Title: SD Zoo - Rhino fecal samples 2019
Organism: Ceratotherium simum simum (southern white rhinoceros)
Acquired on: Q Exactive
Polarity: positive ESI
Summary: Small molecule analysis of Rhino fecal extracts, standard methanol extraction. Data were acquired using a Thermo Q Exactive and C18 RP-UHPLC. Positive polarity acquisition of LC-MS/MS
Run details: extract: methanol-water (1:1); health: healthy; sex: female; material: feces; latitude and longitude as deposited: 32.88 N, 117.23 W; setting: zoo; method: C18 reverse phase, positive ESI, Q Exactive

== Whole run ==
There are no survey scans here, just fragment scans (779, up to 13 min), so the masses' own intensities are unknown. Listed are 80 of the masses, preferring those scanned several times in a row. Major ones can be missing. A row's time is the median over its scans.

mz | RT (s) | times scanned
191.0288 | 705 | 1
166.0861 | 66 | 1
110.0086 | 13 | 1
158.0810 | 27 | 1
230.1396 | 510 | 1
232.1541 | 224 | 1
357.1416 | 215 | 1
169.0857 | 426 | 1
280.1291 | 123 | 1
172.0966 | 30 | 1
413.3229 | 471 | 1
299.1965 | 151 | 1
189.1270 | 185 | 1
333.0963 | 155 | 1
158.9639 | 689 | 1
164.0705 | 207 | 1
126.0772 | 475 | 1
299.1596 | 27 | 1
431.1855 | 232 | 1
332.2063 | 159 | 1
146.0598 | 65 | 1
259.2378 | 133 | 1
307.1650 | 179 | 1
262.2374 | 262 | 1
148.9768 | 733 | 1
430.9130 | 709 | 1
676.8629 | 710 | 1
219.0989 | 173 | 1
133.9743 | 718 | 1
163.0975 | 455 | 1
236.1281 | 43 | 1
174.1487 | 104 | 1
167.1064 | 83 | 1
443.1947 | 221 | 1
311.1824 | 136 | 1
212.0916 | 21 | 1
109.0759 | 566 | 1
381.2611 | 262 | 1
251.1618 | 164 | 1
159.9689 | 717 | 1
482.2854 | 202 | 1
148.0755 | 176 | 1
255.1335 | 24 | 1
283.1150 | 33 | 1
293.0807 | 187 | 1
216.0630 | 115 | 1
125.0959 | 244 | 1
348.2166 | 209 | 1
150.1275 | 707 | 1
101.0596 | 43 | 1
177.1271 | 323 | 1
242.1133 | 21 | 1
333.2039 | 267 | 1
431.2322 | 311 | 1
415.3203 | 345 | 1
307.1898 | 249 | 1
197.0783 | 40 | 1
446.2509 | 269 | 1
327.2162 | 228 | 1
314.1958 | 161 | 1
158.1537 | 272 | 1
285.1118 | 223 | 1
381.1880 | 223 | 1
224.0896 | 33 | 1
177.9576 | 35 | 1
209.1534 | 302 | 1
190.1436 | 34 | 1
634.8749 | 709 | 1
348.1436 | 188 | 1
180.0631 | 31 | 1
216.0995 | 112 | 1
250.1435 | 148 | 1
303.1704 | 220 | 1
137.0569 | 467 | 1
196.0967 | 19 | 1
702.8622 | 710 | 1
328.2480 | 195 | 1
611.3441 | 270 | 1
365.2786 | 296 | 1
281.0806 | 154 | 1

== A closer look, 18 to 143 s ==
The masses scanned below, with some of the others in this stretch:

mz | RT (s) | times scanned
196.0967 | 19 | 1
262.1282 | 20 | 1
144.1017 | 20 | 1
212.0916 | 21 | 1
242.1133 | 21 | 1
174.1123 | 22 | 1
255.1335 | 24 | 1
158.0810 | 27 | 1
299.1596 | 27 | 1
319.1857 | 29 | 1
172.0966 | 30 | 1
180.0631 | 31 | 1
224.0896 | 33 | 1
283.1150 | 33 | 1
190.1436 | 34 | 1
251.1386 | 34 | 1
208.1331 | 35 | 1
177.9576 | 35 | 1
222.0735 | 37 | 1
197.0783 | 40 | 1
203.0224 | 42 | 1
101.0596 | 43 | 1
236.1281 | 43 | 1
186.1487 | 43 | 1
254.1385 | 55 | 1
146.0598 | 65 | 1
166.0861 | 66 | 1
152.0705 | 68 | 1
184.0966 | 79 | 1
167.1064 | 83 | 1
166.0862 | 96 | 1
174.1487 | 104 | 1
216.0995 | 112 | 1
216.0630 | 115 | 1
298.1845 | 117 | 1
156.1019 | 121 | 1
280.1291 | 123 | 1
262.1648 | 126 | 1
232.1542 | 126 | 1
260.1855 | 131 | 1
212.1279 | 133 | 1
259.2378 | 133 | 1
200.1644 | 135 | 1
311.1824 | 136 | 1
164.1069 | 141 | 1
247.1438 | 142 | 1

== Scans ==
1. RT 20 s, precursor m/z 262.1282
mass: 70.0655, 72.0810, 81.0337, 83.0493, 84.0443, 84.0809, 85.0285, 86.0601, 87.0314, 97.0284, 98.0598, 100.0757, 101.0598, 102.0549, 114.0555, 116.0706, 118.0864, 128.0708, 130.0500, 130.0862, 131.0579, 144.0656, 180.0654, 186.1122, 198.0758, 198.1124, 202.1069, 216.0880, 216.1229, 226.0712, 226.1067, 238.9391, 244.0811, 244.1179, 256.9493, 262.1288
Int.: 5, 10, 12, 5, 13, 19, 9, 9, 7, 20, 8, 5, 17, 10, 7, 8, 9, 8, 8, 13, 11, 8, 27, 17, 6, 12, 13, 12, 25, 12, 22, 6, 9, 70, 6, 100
Ion formula C11H20NO6+; adduct and structure open. (p = 0.99)

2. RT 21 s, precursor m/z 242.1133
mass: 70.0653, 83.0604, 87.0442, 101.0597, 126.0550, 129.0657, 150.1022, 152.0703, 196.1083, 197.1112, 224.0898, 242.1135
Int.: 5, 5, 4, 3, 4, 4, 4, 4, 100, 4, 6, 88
Assigned ions: 196.1083 C9H14N3O2+, 83.0604 C4H7N2+. Likely formula C10H15N3O4 ([M+H]+, ion C10H16N3O4+). (p = 0.96). Class: Carboxylic acids and derivatives.
Ranked candidates for C10H15N3O4 [M+H]+:
CCC(NC(Cc1cnc[nH]1)C(=O)O)C(=O)O 6%
2-imino-3-methylene-5-(carboxy-threoninyl)pyrrolidine, C=C1CC(C(=O)NC(C(=O)O)C(C)O)NC1=N 3%
NC1CCC(=O)N2CCCC(C(=O)O)N2C1=O 3%
not listed 88%

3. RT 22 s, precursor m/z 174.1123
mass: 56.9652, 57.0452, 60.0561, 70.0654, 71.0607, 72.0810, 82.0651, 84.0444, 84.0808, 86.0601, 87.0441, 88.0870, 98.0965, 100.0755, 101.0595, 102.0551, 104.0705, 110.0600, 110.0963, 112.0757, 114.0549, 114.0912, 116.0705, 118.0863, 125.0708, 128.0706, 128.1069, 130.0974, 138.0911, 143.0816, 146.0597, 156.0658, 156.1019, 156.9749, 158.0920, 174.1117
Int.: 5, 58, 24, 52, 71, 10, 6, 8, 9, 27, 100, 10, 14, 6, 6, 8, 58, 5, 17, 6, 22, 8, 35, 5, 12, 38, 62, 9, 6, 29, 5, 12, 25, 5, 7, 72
Fragment formulas: 128.1069 C7H14NO+, 87.0441 C4H7O2+. Likely formula C8H15NO3 ([M+H]+, ion C8H16NO3+). (p = 0.91)

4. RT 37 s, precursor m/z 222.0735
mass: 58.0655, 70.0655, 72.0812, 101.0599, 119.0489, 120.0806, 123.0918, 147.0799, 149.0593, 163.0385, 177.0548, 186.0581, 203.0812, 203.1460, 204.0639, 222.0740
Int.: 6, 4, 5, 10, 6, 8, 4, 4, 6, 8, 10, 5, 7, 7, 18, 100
Losses from the precursor: H2O to 204.0639. Best ion formula, uncertain: C9H13NNaO4+. A better scan would help confirm this. (p = 0.70)

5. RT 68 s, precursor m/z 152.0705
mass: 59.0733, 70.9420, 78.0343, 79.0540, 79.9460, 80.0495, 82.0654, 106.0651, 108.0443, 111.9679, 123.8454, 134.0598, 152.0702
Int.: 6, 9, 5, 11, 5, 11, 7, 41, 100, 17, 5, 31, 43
Assigned ions: 134.0598 C8H8NO+, 108.0443 C6H6NO+, 106.0651 C7H8N+. Ion formula C8H10NO2+; adduct and structure open. May be an in-source fragment. (p = 1.00)

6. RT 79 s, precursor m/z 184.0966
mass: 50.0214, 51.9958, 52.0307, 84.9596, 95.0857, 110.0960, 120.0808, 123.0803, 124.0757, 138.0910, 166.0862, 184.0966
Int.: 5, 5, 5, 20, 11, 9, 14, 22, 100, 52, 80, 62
Peaks explained: 166.0862 C9H12NO2+, 138.0910 C8H12NO+, 124.0757 C7H10NO+. Ion formula C9H14NO3+; adduct and structure open. (p = 1.00)

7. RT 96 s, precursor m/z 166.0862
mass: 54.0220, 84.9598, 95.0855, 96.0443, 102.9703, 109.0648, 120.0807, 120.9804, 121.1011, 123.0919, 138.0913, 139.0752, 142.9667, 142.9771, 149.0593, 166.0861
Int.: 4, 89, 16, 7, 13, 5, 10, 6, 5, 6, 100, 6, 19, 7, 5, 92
Losses from the precursor: CO to 138.0913. Ion formula C9H12NO2+; adduct and structure open.

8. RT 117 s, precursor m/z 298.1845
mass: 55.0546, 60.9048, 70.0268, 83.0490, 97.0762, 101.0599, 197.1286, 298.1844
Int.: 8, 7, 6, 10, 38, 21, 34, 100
Fragments with one fitting formula: 101.0599 C5H9O2+, 97.0762 C5H9N2+, 83.0490 C5H7O+, 55.0546 C4H7+.

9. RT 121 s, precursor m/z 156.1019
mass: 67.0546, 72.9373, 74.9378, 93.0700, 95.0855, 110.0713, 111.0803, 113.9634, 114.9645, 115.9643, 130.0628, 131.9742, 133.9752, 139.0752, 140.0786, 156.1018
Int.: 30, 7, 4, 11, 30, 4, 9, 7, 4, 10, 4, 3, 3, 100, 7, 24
Peaks explained: 139.0752 C8H11O2+, 95.0855 C7H11+, 93.0700 C7H9+, 67.0546 C5H7+. Ion formula C8H14NO2+; adduct and structure open. (p = 0.99)

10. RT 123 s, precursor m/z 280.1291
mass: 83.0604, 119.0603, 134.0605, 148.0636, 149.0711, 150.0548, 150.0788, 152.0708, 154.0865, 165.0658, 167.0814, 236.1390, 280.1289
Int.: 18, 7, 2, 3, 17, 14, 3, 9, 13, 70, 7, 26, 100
Formula only (level 4): C13H17N3O4, [M+H]+.

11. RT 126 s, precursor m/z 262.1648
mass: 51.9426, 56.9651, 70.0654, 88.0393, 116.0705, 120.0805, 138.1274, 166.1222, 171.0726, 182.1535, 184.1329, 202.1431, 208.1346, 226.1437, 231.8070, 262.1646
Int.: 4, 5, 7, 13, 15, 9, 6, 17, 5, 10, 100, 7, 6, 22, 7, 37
Ion formula C12H24NO5+; adduct and structure open. (p = 1.00)

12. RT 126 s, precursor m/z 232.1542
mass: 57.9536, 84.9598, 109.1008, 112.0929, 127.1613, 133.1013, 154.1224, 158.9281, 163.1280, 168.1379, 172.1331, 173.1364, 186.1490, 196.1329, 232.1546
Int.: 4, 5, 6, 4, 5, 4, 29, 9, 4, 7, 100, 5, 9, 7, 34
Fragments: 172.1331 C9H18NO2+, 154.1224 C9H16NO+. Ion formula C11H22NO4+; adduct and structure open. (p = 1.00)

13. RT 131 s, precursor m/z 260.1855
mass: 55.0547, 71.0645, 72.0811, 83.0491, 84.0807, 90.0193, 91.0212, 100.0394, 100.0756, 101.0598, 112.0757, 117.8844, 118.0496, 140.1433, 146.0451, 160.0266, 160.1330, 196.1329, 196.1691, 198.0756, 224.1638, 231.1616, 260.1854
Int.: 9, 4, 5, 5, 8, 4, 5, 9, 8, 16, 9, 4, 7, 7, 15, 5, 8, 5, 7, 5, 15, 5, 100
Peaks explained: 224.1638 C13H22NO2+, 146.0451 C5H8NO4+, 112.0757 C6H10NO+, 101.0598 C5H9O2+, 100.0394 C4H6NO2+, 55.0547 C4H7+. Ion formula C13H26NO4+; adduct and structure open. (p = 0.98) Class: Fatty Acyls.

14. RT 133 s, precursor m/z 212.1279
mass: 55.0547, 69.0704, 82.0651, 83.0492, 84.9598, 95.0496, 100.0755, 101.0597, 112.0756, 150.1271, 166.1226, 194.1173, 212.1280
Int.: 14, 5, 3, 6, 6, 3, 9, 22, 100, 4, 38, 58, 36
Peaks explained: 194.1173 C11H16NO2+, 112.0756 C6H10NO+. Ion formula C11H18NO3+; adduct and structure open. (p = 1.00)

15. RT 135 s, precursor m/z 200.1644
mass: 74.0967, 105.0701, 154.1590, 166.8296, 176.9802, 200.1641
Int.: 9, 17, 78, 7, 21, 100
Losses from the precursor: CH2O2 to 154.1590. Fragments: 154.1590 C10H20N+, 105.0701 C8H9+, 74.0967 C4H12N+. [M+H]+ of C11H21NO2; a weak lead is 1-hexylpyrrolidine-2-carboxylic acid, CCCCCCN1CCCC1C(=O)O or something close to it. (p = 0.60). Class: Carboxylic acids and derivatives.
Ranked candidates for C11H21NO2 [M+H]+:
1-hexylpyrrolidine-2-carboxylic acid, CCCCCCN1CCCC1C(=O)O 13%
6-pentylpiperidine-2-carboxylic acid, CCCCCC1CCCC(C(=O)O)N1 6%
1-pentylpiperidine-2-carboxylic acid, CCCCCN1CCCCC1C(=O)O (in silico) 3%
not listed 78%

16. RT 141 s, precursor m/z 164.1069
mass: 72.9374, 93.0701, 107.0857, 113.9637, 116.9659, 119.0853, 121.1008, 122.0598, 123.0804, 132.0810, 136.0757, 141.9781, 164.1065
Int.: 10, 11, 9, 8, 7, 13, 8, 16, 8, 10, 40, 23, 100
Fragments: 136.0757 C8H10NO+, 122.0598 C7H8NO+. Ion formula C10H14NO+; adduct and structure open. (p = 0.93)

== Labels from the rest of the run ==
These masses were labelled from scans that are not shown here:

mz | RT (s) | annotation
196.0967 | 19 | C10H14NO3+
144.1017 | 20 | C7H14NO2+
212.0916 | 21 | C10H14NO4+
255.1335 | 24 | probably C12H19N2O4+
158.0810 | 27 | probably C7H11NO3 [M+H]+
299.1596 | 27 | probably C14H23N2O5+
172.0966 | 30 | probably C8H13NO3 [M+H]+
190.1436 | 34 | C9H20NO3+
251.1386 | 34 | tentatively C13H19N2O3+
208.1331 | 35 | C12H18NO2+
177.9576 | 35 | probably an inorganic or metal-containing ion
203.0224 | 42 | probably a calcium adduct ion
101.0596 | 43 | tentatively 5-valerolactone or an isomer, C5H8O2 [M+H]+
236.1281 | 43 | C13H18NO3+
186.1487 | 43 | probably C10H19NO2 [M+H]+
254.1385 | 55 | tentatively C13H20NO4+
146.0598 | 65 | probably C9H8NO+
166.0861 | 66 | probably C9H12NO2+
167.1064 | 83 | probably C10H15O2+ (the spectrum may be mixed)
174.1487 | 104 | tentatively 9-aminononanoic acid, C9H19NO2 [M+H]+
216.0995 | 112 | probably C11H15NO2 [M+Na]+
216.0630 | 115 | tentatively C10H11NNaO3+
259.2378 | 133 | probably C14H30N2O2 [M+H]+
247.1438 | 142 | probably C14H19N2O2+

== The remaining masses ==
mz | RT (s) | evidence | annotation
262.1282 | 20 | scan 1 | C11H20NO6+
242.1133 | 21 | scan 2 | probably C10H15N3O4 [M+H]+
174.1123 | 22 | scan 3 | probably C8H15NO3 [M+H]+
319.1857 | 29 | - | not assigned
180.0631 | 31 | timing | probably [M+Na]+ of the molecule that gives 158.0810 (C7H11NO3)
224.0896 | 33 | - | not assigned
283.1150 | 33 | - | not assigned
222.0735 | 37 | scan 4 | tentatively C9H13NNaO4+
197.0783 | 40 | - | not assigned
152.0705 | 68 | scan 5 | C8H10NO2+
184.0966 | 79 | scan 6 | C9H14NO3+
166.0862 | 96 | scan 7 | probably C9H12NO2+
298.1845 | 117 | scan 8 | not assigned
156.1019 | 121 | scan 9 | C8H14NO2+
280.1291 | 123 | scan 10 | probably C13H17N3O4 [M+H]+
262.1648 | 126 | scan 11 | C12H24NO5+
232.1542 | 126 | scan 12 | C11H22NO4+
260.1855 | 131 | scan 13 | C13H26NO4+
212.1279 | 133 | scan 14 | C11H18NO3+
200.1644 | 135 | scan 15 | tentatively 1-hexylpyrrolidine-2-carboxylic acid or an isomer, C11H21NO2 [M+H]+
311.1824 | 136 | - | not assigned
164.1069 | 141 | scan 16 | C10H14NO+

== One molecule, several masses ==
- At 27 s, 2 masses probably come from one molecule, C7H11NO3: 158.0810 [M+H]+ and 180.0631 [M+Na]+.